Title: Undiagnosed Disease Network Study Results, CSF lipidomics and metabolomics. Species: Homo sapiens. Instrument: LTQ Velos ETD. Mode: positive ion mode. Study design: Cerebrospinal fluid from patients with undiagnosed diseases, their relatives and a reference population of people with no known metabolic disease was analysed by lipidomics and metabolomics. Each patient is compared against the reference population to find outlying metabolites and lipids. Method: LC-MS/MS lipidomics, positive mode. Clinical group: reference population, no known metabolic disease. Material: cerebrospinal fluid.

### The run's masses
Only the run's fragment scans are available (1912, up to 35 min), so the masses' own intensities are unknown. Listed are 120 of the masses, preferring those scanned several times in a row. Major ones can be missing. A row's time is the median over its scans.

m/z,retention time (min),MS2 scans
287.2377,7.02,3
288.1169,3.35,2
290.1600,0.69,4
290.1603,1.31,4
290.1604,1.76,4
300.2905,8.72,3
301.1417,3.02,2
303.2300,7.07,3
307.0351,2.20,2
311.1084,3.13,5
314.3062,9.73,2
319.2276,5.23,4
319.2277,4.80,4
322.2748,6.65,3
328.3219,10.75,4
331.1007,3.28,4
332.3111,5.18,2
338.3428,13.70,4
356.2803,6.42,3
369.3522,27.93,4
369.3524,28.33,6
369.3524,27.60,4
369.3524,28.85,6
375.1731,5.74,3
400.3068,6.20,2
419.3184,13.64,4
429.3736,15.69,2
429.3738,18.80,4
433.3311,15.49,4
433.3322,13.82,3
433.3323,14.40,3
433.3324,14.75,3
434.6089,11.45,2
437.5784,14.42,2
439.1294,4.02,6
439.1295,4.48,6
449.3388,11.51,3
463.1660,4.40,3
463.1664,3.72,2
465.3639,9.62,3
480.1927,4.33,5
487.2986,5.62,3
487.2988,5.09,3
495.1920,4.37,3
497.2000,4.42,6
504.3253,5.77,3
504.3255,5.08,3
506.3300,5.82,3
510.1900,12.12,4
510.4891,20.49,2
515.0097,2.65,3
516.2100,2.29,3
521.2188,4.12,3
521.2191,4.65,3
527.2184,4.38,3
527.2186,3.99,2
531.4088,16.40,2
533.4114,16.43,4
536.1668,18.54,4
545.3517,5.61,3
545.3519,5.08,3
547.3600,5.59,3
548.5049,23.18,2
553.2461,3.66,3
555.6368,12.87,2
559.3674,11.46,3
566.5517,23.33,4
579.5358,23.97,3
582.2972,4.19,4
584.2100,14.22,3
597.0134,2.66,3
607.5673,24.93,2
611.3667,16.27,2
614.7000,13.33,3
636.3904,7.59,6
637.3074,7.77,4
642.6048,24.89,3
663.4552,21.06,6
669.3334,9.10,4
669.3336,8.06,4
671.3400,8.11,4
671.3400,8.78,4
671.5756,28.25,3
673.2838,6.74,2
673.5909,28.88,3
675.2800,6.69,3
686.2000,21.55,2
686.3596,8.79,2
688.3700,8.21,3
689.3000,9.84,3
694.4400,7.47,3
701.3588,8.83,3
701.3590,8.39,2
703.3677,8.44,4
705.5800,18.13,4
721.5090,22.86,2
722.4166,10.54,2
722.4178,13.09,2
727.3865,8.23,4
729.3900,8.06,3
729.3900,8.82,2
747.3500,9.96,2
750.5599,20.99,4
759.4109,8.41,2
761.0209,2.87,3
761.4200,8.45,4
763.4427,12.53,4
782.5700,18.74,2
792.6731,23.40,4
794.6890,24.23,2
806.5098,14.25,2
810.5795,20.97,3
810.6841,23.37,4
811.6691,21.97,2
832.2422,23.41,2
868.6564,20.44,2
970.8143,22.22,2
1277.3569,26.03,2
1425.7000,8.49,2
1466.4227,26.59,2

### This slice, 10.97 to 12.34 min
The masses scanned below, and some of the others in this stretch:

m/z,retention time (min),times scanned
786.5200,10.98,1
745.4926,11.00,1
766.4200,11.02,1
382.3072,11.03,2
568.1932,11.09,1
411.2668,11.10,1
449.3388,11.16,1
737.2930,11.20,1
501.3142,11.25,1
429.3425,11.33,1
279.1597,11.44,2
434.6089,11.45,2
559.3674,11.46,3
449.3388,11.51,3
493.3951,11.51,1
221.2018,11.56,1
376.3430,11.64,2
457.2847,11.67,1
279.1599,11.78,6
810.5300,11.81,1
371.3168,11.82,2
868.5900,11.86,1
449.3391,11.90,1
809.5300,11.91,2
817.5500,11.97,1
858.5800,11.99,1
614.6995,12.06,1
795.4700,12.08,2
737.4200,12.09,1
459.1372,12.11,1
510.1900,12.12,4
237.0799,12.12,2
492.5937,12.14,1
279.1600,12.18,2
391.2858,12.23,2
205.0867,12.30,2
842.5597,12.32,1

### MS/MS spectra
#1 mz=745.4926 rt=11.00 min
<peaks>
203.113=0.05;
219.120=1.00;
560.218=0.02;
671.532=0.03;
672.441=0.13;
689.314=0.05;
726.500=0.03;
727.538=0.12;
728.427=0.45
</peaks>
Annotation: Tentative composition C44H65N4O6+. This ion alone may not settle the call.

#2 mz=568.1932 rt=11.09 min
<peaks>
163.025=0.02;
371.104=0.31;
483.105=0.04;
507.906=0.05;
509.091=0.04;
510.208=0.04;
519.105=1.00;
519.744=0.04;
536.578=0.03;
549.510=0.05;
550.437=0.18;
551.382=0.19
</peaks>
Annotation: Reads as siloxane background ion. A better scan would help confirm this. (p = 0.93)

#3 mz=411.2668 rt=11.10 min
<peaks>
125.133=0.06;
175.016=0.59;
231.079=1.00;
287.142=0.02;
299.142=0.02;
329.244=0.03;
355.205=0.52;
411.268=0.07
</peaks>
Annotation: Tentative composition C23H40O4P+. (p = 0.66).
Peak formulas, by exact mass: m/z 125.133 C9H17+ | m/z 175.016 C6H8O4P+ | m/z 231.079 C10H16O4P+ | m/z 355.205 C19H32O4P+ (loss of C4H8) | m/z 411.268 C23H40O4P+ precursor
Structure candidates for C23H39O4P [M+H]+, most likely first: CCCCOP(=O)(OCCCC)Oc1ccc(C2CCC(CCC)CC2)cc1 (in silico): 0.16 | none of these: 0.84

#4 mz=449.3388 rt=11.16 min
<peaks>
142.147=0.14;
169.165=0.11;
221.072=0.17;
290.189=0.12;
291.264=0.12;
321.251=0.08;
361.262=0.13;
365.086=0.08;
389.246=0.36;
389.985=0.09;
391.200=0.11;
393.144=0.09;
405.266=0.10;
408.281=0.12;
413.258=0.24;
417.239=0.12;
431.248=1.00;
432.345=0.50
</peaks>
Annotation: Tentative composition C26H45N2O4+. A better scan would help confirm this.

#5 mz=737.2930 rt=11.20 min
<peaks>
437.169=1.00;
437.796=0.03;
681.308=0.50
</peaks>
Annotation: Formula candidates: C34H51NaO14P+ 0.10.

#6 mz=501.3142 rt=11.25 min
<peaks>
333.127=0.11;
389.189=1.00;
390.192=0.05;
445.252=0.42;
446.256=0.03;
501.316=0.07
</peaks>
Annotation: C30H46O4P+; most likely C30H45O4P as [M+H]+. No structure assigned. (p = 0.78).
Peak formulas, by exact mass: m/z 333.127 C18H22O4P+ | m/z 389.189 C22H30O4P+ | m/z 445.252 C26H38O4P+ (loss of C4H8) | m/z 501.316 C30H46O4P+ precursor
Structure candidates for C30H45O4P [M+H]+, most likely first: CC1c2cc(C(C)(C)C)cc(C(C)(C)C)c2OP(=O)(O)Oc2c1cc(C(C)(C)C)cc2C(C)(C)C: 0.22 | Cc1c(C(C)(C)C)cc(C(C)(C)C)c2c1-c1c(C)c(C(C)(C)C)cc(C(C)(C)C)c1OP(=O)(O)O2: 0.06 | CC(C)(C)c1cc2c(c(C(C)(C)C)c1)OP(=O)(O)Oc1c(cc(C(C)(C)C)cc1C(C)(C)C)CC2: 0.04 | none of these: 0.68

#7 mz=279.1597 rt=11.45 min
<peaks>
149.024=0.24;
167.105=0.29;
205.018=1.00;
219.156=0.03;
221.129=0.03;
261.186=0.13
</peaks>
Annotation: Ion formula C16H23O4+; adduct and structure open. A better scan would help confirm this. Some main peaks are unassigned, so the spectrum may be mixed.

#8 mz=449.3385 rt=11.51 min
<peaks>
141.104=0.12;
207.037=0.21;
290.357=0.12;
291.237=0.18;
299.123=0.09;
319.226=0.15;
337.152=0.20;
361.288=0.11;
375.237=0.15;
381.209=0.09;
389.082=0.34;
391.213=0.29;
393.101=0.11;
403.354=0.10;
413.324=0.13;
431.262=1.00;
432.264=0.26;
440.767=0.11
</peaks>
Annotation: Tentative composition C26H45N2O4+. A better scan would help confirm this.

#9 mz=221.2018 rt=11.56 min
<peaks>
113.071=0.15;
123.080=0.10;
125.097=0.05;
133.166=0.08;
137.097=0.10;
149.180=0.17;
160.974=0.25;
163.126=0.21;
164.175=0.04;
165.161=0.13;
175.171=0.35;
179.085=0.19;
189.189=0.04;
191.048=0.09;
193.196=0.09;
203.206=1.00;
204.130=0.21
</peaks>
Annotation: Not annotated.

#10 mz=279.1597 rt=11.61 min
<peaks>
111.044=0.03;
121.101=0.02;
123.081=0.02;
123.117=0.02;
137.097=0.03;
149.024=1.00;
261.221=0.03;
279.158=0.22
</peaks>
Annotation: Tentatively Dibutyl phthalate, CCCCOC(=O)c1ccccc1C(=O)OCCCC or a related isomer (C16H22O4, [M+H]+). (p = 0.51).
Peak formulas, by exact mass: m/z 149.024 C8H5O3+ | m/z 279.158 C16H23O4+ precursor

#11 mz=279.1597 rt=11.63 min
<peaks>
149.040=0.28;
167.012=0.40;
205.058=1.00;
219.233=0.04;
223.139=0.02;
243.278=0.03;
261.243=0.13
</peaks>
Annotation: Ion formula C16H23O4+; adduct and structure open. A better scan would help confirm this. Some main peaks are unassigned, so the spectrum may be mixed.

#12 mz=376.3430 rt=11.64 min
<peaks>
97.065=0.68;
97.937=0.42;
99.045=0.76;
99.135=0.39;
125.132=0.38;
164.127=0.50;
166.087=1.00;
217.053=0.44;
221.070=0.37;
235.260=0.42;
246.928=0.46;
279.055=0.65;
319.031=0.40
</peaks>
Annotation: Tentative composition C21H46NO4+.

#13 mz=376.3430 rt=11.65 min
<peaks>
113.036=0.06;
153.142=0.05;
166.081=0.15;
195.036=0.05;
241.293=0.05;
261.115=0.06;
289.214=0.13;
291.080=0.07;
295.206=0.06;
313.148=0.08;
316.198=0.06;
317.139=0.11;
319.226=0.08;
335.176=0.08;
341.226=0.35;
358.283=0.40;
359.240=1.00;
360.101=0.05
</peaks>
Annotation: Tentative composition C21H46NO4+. A better scan would help confirm this. Some main peaks are unassigned, so the spectrum may be mixed.

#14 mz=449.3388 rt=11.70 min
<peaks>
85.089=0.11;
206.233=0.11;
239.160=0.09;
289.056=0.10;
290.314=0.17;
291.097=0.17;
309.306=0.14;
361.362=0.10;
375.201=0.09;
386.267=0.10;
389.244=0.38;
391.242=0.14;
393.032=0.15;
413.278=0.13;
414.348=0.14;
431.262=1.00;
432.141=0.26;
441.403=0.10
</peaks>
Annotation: Tentative composition C26H45N2O4+. A better scan would help confirm this.

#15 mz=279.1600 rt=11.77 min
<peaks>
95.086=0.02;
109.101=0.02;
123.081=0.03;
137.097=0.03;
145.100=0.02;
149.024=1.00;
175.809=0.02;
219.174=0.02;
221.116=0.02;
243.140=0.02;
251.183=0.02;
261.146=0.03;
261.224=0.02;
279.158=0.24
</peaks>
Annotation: Tentatively Dibutyl phthalate, CCCCOC(=O)c1ccccc1C(=O)OCCCC or a related isomer (C16H22O4, [M+H]+). (p = 0.51). Likely class: Benzene and substituted derivatives.
Peak formulas, by exact mass: m/z 149.024 C8H5O3+ | m/z 279.158 C16H23O4+ precursor

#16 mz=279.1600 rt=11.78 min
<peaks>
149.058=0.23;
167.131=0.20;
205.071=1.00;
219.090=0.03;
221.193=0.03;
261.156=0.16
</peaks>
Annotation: Ion formula C16H23O4+; adduct and structure open. A better scan would help confirm this. Some main peaks are unassigned, so the spectrum may be mixed.

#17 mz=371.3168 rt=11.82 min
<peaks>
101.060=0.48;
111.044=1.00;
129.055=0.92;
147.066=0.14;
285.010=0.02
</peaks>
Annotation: [M+H]+ of C22H42O4, probably Di(2-ethylhexyl) adipate, CCCCC(CC)COC(=O)CCCCC(=O)OCC(CC)CCCC. (p = 0.76). Likely class: Fatty Acyls.
Peak formulas, by exact mass: m/z 101.060 C5H9O2+ | m/z 111.044 C6H7O2+ | m/z 129.055 C6H9O3+ | m/z 147.066 C6H11O4+
Structure candidates for C22H42O4 [M+H]+, most likely first: Di(2-ethylhexyl) adipate, CCCCC(CC)COC(=O)CCCCC(=O)OCC(CC)CCCC: 0.76 | Dioctyl adipate, CCCCCCCCOC(=O)CCCCC(=O)OCCCCCCCC: 0.07 | none of these: 0.17

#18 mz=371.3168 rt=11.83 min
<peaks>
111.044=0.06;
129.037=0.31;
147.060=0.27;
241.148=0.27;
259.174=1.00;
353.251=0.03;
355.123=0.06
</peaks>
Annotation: Ion formula C22H43O4+; adduct and structure open. A better scan would help confirm this. Some main peaks are unassigned, so the spectrum may be mixed.

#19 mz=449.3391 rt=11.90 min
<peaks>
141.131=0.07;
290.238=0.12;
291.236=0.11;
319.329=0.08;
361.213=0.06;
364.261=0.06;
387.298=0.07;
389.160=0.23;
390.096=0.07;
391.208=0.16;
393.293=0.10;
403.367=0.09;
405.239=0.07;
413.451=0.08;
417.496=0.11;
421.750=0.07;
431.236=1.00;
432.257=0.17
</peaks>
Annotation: Tentative composition C26H45N2O4+. A better scan would help confirm this.

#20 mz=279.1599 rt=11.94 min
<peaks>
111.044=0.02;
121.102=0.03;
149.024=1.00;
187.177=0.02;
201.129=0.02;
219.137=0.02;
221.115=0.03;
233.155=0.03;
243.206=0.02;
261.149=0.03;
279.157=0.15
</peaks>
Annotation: Tentatively Dibutyl phthalate, CCCCOC(=O)c1ccccc1C(=O)OCCCC or a related isomer (C16H22O4, [M+H]+). (p = 0.50). Likely class: Benzene and substituted derivatives.
Peak formulas, by exact mass: m/z 149.024 C8H5O3+ | m/z 279.157 C16H23O4+ precursor

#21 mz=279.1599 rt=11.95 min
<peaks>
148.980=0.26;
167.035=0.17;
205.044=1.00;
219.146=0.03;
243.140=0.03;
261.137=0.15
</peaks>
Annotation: Tentative composition C16H23O4+. A better scan would help confirm this. Some main peaks are unassigned, so the spectrum may be mixed.

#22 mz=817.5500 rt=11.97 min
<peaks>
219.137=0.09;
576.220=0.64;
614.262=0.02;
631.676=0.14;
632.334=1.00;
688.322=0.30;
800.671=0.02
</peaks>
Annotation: Tentative composition C48H73N4O7+. A better scan would help confirm this. Some main peaks are unassigned, so the spectrum may be mixed.

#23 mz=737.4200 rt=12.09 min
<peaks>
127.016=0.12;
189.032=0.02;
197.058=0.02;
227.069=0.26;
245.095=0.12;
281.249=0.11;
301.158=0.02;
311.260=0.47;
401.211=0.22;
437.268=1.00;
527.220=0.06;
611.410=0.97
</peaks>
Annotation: Formula candidates: C43H62O8P+ 0.57. If right, neutral C43H61O8P, [M+H]+. If C43H62O8P+: fragments: 527.220 C29H36O7P+, 311.260 C19H35O3+, 281.249 C18H33O2+, 245.095 C11H18O4P+, 227.069 C7H16O6P+, 127.016 C2H8O4P+.

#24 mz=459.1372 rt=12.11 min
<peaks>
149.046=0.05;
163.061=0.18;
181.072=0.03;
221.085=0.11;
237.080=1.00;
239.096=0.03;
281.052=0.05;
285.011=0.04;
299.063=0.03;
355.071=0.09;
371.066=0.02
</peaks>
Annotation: Formula candidates: C18H27N4O6S2+ 0.20.

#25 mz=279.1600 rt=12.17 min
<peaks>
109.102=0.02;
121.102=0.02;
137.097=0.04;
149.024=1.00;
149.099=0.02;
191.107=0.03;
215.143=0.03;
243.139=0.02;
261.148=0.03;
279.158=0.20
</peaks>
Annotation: Tentatively Dibutyl phthalate, CCCCOC(=O)c1ccccc1C(=O)OCCCC or a related isomer (C16H22O4, [M+H]+). (p = 0.51). Likely class: Benzene and substituted derivatives.
Peak formulas, by exact mass: m/z 149.024 C8H5O3+ | m/z 279.158 C16H23O4+ precursor

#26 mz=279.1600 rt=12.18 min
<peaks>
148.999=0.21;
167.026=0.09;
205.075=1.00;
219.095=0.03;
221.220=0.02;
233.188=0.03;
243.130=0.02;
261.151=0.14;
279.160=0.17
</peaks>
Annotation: Ion formula C16H23O4+; adduct and structure open. A better scan would help confirm this. Some main peaks are unassigned, so the spectrum may be mixed.

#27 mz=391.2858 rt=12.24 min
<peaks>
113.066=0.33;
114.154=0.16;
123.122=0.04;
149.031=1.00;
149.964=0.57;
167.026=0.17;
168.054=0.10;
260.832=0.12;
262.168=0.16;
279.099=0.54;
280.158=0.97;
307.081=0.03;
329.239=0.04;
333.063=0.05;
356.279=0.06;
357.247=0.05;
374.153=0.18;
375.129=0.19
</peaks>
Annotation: Tentative composition C24H39O4+. A better scan would help confirm this. Some main peaks are unassigned, so the spectrum may be mixed.

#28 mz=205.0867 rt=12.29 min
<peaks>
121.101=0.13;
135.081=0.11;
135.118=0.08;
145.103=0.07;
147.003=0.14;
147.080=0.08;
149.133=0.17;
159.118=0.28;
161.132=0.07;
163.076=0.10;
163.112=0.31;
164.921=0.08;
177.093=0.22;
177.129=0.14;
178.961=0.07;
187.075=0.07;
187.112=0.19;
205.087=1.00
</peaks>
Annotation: Tentative composition C12H13O3+. A better scan would help confirm this.

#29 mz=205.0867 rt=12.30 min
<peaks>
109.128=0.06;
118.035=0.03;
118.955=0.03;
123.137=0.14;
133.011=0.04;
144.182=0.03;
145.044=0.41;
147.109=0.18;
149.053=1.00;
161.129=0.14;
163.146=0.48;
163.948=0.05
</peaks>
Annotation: Tentative composition C12H13O3+. A better scan would help confirm this. Some main peaks are unassigned, so the spectrum may be mixed.

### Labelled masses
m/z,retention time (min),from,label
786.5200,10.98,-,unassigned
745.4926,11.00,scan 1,tentatively C44H65N4O6+
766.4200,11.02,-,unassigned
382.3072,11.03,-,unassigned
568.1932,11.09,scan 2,probably a siloxane background ion
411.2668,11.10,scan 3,tentatively C23H40O4P+
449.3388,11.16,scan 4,tentatively C26H45N2O4+
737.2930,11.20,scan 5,unassigned
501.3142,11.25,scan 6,probably C30H45O4P [M+H]+
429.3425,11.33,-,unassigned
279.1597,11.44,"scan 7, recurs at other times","probably C16H23O4+ (the spectrum may be mixed) (perhaps background, or a peak's tail)"
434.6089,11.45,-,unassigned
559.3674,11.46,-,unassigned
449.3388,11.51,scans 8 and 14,tentatively C26H45N2O4+
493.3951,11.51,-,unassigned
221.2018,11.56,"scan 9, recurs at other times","unassigned (perhaps background, or a peak's tail)"
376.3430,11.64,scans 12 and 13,tentatively C21H46NO4+
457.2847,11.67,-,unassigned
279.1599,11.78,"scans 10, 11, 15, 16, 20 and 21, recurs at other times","tentatively Dibutyl phthalate or an isomer, C16H22O4 [M+H]+, usually a lab contaminant (perhaps background, or a peak's tail)"
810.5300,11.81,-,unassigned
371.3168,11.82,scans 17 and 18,"likely Di(2-ethylhexyl) adipate, C22H42O4 [M+H]+, usually a lab contaminant"
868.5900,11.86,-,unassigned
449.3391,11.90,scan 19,tentatively C26H45N2O4+
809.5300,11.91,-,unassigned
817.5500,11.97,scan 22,tentatively C48H73N4O7+ (the spectrum may be mixed)
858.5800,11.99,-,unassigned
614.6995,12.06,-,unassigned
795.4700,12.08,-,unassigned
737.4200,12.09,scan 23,unassigned
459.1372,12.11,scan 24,unassigned
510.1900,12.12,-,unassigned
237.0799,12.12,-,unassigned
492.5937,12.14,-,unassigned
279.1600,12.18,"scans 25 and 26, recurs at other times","tentatively Dibutyl phthalate or an isomer, C16H22O4 [M+H]+, usually a lab contaminant (perhaps background, or a peak's tail)"
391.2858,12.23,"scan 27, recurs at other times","tentatively C24H39O4+ (the spectrum may be mixed) (perhaps background, or a peak's tail)"
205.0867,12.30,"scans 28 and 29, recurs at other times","tentatively C12H13O3+ (perhaps background, or a peak's tail)"
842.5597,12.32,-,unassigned